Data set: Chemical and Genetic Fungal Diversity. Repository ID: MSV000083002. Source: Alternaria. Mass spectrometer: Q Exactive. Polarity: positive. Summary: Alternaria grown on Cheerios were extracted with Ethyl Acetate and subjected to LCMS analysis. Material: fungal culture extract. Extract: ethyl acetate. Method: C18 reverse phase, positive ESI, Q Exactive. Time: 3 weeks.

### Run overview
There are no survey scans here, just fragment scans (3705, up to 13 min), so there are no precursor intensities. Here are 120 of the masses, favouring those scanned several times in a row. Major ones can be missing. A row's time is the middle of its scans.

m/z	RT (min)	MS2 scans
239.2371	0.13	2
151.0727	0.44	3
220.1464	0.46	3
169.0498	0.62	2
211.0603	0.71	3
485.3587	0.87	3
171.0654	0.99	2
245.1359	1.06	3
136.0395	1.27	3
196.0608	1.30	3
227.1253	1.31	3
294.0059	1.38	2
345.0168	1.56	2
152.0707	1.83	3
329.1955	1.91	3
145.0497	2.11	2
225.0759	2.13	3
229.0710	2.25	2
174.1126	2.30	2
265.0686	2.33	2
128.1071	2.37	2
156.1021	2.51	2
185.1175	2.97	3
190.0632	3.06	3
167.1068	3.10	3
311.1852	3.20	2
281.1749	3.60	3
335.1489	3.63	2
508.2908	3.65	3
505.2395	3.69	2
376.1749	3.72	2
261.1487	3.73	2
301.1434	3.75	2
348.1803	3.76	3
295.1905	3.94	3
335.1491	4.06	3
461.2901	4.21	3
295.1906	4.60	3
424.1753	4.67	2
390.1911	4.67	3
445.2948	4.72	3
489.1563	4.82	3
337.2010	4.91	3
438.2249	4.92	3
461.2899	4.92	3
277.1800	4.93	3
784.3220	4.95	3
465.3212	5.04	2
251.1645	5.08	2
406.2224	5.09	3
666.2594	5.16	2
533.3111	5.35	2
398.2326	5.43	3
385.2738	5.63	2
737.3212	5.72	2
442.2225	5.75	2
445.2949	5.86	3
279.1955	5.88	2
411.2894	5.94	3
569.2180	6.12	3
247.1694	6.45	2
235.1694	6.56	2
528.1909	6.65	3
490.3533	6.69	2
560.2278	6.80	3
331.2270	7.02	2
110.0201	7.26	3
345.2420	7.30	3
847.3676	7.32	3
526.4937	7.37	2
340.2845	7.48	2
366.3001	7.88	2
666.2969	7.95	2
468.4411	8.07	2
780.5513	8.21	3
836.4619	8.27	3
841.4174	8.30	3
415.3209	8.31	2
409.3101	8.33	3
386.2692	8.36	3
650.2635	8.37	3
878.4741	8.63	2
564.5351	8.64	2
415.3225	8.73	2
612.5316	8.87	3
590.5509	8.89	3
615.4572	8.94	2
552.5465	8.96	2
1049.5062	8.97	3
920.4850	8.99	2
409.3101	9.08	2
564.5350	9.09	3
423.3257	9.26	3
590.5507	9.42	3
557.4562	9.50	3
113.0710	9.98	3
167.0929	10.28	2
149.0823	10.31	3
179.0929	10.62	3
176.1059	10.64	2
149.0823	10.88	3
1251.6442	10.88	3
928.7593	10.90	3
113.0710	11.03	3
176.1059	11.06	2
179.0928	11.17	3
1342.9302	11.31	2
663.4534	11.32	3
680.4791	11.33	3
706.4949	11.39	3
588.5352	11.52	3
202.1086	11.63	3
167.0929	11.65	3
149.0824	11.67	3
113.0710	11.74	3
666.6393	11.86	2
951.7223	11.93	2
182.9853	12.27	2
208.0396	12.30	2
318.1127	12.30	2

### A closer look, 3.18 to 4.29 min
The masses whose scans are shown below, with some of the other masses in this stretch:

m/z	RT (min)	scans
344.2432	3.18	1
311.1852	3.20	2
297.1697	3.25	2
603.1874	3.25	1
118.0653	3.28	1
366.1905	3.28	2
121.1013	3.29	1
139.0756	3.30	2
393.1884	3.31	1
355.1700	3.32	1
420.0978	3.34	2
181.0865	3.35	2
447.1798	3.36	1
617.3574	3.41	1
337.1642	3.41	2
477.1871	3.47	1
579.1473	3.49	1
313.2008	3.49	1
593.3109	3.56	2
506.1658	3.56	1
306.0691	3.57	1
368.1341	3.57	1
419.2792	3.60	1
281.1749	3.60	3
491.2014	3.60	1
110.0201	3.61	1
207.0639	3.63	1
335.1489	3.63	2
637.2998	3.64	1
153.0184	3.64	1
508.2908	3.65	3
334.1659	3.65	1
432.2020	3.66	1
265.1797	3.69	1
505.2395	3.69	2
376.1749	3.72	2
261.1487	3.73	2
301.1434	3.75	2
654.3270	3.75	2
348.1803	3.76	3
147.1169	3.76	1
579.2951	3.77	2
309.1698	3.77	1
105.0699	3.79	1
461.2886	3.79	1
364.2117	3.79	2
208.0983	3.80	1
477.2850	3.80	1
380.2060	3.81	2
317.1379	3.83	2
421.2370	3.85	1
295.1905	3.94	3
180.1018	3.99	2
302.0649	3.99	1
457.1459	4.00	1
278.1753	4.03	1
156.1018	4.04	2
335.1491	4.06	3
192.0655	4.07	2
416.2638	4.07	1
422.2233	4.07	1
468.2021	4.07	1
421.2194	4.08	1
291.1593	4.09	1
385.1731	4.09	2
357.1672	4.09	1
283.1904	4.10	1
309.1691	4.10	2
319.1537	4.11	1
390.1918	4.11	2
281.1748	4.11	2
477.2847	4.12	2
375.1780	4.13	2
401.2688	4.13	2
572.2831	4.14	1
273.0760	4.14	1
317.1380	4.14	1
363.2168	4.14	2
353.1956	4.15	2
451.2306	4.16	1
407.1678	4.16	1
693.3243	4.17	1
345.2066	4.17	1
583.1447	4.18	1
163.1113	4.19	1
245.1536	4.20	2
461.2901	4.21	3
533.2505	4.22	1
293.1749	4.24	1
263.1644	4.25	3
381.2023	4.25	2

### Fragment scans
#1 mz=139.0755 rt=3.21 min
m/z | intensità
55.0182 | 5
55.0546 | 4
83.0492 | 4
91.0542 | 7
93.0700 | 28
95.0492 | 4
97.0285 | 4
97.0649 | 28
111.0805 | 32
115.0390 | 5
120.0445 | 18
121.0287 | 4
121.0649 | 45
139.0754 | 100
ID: Composition C8H11O2+; not identified further. Estimated probability 1.00.

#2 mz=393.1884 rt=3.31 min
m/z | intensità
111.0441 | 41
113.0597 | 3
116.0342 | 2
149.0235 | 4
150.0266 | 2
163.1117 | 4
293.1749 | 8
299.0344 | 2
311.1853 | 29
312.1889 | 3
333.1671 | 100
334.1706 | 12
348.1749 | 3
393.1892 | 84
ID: C19H30NaO7+; most likely C19H30O7 as [M+Na]+. No structure assigned. Estimated probability 0.98.

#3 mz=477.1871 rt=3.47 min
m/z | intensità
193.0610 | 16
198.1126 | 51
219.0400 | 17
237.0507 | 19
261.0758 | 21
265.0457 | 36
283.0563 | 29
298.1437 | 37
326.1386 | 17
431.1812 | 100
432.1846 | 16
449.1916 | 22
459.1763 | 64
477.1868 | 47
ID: C23H29N2O9+; most likely C23H28N2O9 as [M+H]+. No structure assigned. Estimated probability 0.93.

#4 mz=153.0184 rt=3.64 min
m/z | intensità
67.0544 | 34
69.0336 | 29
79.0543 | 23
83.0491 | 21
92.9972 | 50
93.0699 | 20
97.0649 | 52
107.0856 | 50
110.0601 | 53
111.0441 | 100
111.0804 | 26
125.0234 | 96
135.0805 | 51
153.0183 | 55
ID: Mass differences fit CO to 125.0234, C2H4O2 to 92.9972. Composition C7H5O4+; not identified further. Much of the strong signal is not assigned to this ion.

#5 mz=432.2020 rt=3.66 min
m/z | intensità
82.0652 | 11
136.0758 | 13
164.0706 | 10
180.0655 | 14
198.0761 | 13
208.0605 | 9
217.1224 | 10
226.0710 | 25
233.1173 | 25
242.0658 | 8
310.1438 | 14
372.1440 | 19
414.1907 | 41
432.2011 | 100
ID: Composition C23H30NO7+; not identified further. Estimated probability 0.99.

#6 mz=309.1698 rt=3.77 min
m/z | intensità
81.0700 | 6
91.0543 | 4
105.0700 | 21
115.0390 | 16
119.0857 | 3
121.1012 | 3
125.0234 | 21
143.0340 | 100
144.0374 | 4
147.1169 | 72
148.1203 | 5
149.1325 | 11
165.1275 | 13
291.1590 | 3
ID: Mass differences fit C6H10O5 to 147.1169. Best ion formula, uncertain: C17H25O5+. This scan alone may not settle the call. Estimated probability 0.90.

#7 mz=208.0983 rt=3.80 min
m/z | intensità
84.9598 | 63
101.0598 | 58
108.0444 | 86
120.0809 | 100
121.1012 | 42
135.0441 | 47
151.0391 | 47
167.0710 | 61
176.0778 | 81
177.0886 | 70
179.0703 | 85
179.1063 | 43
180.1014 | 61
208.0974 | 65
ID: Small ions: 121.1012 C9H13+, 120.0809 C8H10N+, 108.0444 C6H6NO+, 101.0598 C5H9O2+. No formula scored well. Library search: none.

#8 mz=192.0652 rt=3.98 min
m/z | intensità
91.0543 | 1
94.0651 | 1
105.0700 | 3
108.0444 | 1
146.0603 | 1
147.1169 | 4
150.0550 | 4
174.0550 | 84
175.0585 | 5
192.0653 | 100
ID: Assigned product ions: 174.0550 C10H8NO2+, 150.0550 C8H8NO2+. Composition C10H10NO3+; not identified further. Estimated probability 1.00.

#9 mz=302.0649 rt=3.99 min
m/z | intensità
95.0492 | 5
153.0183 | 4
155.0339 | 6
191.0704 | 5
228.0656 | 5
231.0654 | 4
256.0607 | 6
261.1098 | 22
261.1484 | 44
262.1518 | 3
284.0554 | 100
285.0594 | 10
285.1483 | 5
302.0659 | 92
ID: Peaks explained: 284.0554 C15H10NO5+, 155.0339 C7H7O4+. C15H12NO6+; most likely C15H11NO6 as [M+H]+. No structure assigned. Estimated probability 0.92.

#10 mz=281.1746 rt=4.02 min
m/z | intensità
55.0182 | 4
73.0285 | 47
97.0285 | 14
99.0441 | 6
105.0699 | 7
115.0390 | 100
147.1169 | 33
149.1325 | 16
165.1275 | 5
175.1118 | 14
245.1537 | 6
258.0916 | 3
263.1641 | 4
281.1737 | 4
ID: C16H25O4+; most likely C16H24O4 as [M+H]+. No structure assigned. Estimated probability 0.92.

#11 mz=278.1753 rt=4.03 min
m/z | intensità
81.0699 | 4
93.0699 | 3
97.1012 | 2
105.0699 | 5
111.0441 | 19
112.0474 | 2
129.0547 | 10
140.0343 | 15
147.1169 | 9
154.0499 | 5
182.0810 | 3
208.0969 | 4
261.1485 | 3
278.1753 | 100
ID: Fragments: 140.0343 C6H6NO3+, 111.0441 C6H7O2+. Composition C16H24NO3+; not identified further. Estimated probability 1.00.

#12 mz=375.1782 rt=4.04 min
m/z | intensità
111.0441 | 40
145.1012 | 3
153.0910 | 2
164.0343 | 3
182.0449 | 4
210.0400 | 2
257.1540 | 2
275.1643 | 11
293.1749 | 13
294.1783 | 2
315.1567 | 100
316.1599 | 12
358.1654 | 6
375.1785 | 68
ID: C19H28NaO6+; most likely C19H28O6 as [M+Na]+. No structure assigned. Estimated probability 0.97.
Candidates for C19H28O6 [M+Na]+, with the chance of each:
  CC(=O)OCC12OC3C=C(C)C(O)CC3(C)C1(C)CCC2OC(C)=O 0.08
  C=CC(C)C(=O)C=C(CCC(=C)COC(C)=O)C(C)(O)COC(C)=O 0.03
  something else 0.89

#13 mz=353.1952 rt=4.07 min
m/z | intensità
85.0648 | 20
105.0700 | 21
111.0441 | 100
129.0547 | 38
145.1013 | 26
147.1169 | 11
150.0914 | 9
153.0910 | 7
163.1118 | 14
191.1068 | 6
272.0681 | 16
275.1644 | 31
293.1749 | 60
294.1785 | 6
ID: Comes out with scan 12, and the two masses fit one molecule, C19H28O6, as [M+Na]+ there and [M+H]+ here. The ion is then C19H29O6+.

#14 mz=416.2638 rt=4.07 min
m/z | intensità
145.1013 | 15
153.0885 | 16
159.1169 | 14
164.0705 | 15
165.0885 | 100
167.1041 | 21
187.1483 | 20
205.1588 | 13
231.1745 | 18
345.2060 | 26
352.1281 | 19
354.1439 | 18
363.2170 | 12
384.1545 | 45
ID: Best ion formula, uncertain: C21H38NO7+. This scan alone may not settle the call. Much of the strong signal is not assigned to this ion.

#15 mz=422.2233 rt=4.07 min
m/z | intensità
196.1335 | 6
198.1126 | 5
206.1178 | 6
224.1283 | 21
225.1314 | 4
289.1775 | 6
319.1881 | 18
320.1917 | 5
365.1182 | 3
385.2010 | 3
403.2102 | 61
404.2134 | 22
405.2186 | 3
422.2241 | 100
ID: Best ion formula, uncertain: C21H34NaO7+. What was isolated is the M+1 isotope of that ion. Estimated probability 0.79.

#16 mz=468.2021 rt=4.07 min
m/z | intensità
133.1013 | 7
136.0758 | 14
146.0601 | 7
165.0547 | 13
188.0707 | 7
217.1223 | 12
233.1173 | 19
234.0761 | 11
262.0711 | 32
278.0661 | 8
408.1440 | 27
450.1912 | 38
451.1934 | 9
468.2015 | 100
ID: Composition C26H30NO7+; not identified further. Estimated probability 0.91.

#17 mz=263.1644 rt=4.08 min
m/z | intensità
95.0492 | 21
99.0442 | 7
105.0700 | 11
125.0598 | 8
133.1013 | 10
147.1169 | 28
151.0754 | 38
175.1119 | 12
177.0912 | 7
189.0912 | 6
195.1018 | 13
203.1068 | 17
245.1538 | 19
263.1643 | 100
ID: Composition C16H23O3+; not identified further. Estimated probability 1.00.

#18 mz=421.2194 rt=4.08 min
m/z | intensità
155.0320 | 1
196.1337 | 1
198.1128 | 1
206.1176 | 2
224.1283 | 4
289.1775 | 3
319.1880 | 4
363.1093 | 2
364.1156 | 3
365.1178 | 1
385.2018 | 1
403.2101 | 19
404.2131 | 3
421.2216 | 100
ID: C21H34NaO7+; most likely C21H34O7 as [M+Na]+. No structure assigned. Estimated probability 0.95.

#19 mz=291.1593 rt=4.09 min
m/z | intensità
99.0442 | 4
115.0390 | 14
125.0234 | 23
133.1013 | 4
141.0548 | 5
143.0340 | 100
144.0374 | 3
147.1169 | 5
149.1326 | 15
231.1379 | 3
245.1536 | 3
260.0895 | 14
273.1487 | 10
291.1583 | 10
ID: Peaks explained: 143.0340 C6H7O4+, 125.0234 C6H5O3+. Composition C17H23O4+; not identified further. Estimated probability 0.99.

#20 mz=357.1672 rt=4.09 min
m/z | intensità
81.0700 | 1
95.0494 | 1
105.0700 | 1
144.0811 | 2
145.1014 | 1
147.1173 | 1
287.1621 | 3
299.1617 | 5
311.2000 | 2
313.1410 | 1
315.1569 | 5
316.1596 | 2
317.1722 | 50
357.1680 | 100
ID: Composition C19H26NaO5+; not identified further. This ion alone may not settle the call. Estimated probability 0.96.

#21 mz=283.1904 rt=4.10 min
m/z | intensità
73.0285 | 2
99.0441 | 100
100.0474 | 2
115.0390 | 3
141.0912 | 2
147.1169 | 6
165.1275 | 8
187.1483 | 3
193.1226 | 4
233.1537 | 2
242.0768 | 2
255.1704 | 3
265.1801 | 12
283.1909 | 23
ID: Assigned product ions: 265.1801 C16H25O3+, 193.1226 C12H17O2+, 165.1275 C11H17O+, 147.1169 C11H15+, 99.0441 C5H7O2+. C16H27O4+; most likely C16H26O4 as [M+H]+. No structure assigned. Estimated probability 0.81.

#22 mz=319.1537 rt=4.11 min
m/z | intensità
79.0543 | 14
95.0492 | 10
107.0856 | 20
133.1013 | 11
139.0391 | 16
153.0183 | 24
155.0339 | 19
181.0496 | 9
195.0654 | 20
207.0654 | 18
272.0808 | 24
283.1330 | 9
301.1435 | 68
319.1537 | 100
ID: Fragments: 301.1435 C18H21O4+, 153.0183 C7H5O4+. C18H23O5+; most likely C18H22O5 as [M+H]+. No structure assigned. Estimated probability 0.91.

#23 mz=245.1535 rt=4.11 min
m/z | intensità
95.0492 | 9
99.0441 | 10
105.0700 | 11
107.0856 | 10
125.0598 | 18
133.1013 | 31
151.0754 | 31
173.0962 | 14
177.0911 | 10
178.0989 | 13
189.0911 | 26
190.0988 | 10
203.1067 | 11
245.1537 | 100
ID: Composition C16H21O2+; not identified further. Estimated probability 0.99.

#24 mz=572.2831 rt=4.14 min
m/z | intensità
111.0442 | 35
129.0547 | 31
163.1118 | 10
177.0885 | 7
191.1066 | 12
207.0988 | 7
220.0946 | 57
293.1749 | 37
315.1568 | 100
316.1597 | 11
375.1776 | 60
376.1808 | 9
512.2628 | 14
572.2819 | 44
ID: Mass differences fit C2H4O2 to 512.2628. Small ions: 163.1118 C11H15O+, 129.0547 C6H9O3+, 111.0442 C6H7O2+. Formula candidates: C29H43NNaO9+, score 0.28. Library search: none.

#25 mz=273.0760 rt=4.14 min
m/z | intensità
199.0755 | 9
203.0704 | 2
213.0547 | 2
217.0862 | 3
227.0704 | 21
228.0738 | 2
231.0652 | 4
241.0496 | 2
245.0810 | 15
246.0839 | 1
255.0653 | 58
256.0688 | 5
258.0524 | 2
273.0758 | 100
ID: Fragments: 255.0653 C15H11O4+, 245.0810 C14H13O4+, 227.0704 C14H11O3+, 199.0755 C13H11O2+. Composition C15H13O5+; not identified further. Estimated probability 1.00.

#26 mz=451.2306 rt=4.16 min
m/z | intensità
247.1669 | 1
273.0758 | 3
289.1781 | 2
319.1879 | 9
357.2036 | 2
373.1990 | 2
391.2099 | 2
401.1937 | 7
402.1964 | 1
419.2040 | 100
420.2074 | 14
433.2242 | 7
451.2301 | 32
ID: Fragment formulas: 419.2040 C21H32NaO7+, 319.1879 C17H28NaO4+. C22H36NaO8+; most likely C22H36O8 as [M+Na]+. No structure assigned. Estimated probability 0.98.

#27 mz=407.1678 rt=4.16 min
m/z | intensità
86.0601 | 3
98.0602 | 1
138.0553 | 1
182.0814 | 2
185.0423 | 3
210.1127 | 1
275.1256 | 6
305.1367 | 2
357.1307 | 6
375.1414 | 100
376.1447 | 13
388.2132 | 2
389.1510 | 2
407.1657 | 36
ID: Assigned product ions: 375.1414 C18H24NaO7+, 275.1256 C14H20NaO4+. C19H28NaO8+; most likely C19H28O8 as [M+Na]+. No structure assigned. Estimated probability 0.98.

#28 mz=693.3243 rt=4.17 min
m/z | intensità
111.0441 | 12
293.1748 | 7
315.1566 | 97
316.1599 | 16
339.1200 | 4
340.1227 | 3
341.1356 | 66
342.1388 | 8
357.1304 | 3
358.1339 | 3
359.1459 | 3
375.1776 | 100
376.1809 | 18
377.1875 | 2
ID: Small ions: 111.0441 C6H7O2+. No formula scored well. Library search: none.

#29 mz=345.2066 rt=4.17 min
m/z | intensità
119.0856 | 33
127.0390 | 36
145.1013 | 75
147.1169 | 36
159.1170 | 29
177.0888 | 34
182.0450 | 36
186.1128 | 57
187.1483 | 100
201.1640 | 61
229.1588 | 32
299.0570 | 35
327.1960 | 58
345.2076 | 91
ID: Composition C21H29O4+; not identified further. Estimated probability 1.00.

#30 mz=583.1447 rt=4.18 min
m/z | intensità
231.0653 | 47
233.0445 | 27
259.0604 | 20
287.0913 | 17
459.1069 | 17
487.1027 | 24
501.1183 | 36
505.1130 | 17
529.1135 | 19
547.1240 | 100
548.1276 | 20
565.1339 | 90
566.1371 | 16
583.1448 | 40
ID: Fragment formulas: 565.1339 C29H25O12+, 547.1240 C29H23O11+, 501.1183 C28H21O9+, 487.1027 C27H19O9+, 233.0445 C12H9O5+, 231.0653 C13H11O4+. C29H27O13+; most likely C29H26O13 as [M+H]+. No structure assigned. Estimated probability 0.93.

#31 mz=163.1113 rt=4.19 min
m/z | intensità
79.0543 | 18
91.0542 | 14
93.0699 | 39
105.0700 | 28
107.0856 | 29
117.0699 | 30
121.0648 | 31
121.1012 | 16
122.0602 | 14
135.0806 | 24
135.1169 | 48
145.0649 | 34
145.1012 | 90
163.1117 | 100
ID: Composition C11H15O+; not identified further. Estimated probability 1.00.

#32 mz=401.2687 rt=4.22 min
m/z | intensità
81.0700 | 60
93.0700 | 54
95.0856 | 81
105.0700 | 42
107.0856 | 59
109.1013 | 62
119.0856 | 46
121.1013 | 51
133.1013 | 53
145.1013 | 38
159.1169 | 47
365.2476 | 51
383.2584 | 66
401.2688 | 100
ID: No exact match. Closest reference: terpestacin, CC1=CCC2(C)C(=O)C(=O)C(=C(C)CO)C2CCC(C)C(O)CCC(C)=CCC1 ([M+H]+ 403.2843), shifted by -2.0157 (-H2). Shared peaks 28, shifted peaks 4. Ion C25H37O4+, neutral C25H36O4. The link is tentative.

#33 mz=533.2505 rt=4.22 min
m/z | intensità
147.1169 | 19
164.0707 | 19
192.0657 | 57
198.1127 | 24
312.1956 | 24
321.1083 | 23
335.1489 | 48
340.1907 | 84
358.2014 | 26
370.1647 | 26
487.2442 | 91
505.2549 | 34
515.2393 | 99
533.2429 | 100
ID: Mass differences fit H2O to 515.2393, CO to 505.2549, CH2O2 to 487.2442. Formula candidates: C27H37N2O9+, score 0.61; C28H41N2O4S2+, score 0.27. The first would be C27H36N2O9 as [M+H]+. Assuming C27H37N2O9+: assigned product ions: 515.2393 C27H35N2O8+, 487.2442 C26H35N2O7+, 340.1907 C21H26NO3+, 192.0657 C10H10NO3+. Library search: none.

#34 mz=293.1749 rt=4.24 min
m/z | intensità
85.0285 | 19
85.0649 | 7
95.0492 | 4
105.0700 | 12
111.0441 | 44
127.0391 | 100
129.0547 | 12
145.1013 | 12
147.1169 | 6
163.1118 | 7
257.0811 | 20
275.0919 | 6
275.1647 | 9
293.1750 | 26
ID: Composition C17H25O4+; not identified further. Estimated probability 0.98.

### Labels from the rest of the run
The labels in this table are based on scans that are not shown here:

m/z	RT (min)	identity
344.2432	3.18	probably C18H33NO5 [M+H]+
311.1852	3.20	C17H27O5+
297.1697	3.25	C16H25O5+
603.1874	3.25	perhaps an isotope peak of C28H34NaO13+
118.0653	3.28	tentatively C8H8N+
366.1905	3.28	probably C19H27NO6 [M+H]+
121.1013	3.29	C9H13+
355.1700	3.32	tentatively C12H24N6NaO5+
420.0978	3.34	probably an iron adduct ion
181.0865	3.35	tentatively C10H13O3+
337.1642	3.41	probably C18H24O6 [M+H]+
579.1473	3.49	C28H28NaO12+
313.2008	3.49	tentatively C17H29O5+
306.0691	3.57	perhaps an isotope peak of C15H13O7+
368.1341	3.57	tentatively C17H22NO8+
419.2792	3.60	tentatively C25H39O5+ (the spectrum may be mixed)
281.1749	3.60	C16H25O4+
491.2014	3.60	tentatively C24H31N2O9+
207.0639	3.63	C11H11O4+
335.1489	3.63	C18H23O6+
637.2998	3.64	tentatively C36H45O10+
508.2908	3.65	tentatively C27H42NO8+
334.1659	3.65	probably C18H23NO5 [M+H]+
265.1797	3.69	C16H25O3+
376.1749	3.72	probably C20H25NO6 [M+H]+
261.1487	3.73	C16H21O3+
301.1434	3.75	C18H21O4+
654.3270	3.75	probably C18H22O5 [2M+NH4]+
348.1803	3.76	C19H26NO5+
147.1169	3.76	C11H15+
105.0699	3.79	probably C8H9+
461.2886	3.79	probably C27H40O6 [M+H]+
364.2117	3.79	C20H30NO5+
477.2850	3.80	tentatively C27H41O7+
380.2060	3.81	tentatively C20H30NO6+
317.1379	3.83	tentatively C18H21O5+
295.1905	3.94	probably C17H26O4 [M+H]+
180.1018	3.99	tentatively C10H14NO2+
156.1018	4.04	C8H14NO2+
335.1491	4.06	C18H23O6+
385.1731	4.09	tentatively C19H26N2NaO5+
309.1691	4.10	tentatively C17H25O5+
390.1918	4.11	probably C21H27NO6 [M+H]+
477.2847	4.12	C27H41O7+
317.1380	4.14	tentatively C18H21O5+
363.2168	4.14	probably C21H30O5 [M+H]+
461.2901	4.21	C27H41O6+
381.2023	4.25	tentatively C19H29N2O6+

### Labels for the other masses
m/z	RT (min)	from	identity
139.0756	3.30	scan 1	C8H11O2+
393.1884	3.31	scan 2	probably C19H30O7 [M+Na]+
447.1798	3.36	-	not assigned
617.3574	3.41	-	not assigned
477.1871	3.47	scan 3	probably C23H28N2O9 [M+H]+
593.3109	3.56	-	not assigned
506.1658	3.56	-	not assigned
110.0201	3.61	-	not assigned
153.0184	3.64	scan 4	probably C7H5O4+ (the spectrum may be mixed)
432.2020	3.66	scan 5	C23H30NO7+
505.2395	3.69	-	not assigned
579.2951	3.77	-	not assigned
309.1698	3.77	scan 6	tentatively C17H25O5+
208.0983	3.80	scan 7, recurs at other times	not assigned (perhaps background, or a peak's tail)
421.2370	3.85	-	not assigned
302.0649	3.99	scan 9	probably C15H11NO6 [M+H]+
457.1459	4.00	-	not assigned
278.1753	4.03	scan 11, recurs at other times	C16H24NO3+ (perhaps background, or a peak's tail)
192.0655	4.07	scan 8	C10H10NO3+
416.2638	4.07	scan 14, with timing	probably [M+NH4]+ of the molecule that gives 421.2194 (C21H34O7)
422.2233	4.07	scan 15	perhaps an isotope peak of C21H34NaO7+
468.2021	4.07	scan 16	C26H30NO7+
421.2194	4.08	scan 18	probably C21H34O7 [M+Na]+
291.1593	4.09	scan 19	C17H23O4+
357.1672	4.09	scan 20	probably C19H26NaO5+
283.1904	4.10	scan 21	probably C16H26O4 [M+H]+
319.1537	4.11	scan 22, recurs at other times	probably C18H22O5 [M+H]+ (perhaps background, or a peak's tail)
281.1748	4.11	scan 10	probably C16H24O4 [M+H]+
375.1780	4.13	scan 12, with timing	probably [M+Na]+ of the molecule that gives 353.1956 (C19H28O6)
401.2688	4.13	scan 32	probably C25H36O4 [M+H]+
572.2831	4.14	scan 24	not assigned
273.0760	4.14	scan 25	C15H13O5+
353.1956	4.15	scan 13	probably C19H28O6 [M+H]+
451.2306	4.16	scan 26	probably C22H36O8 [M+Na]+
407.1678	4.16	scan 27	probably C19H28O8 [M+Na]+
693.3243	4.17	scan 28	not assigned
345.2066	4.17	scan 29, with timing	probably [M+H-H2O]+ of the molecule that gives 363.2168 (C21H30O5)
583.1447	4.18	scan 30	probably C29H26O13 [M+H]+
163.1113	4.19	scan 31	C11H15O+
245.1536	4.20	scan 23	C16H21O2+
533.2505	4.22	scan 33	not assigned
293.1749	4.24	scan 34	C17H25O4+
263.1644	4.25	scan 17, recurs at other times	C16H23O3+ (perhaps background, or a peak's tail)

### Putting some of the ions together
- At 4.08 min, 2 masses probably come from one molecule, C21H34O7: 421.2194 [M+Na]+ and 416.2638 [M+NH4]+.
- At 4.14 min, 2 masses probably come from one molecule, C21H30O5: 363.2168 [M+H]+ and 345.2066 [M+H-H2O]+.
- At 4.15 min, 2 masses probably come from one molecule, C19H28O6: 353.1956 [M+H]+ and 375.1780 [M+Na]+.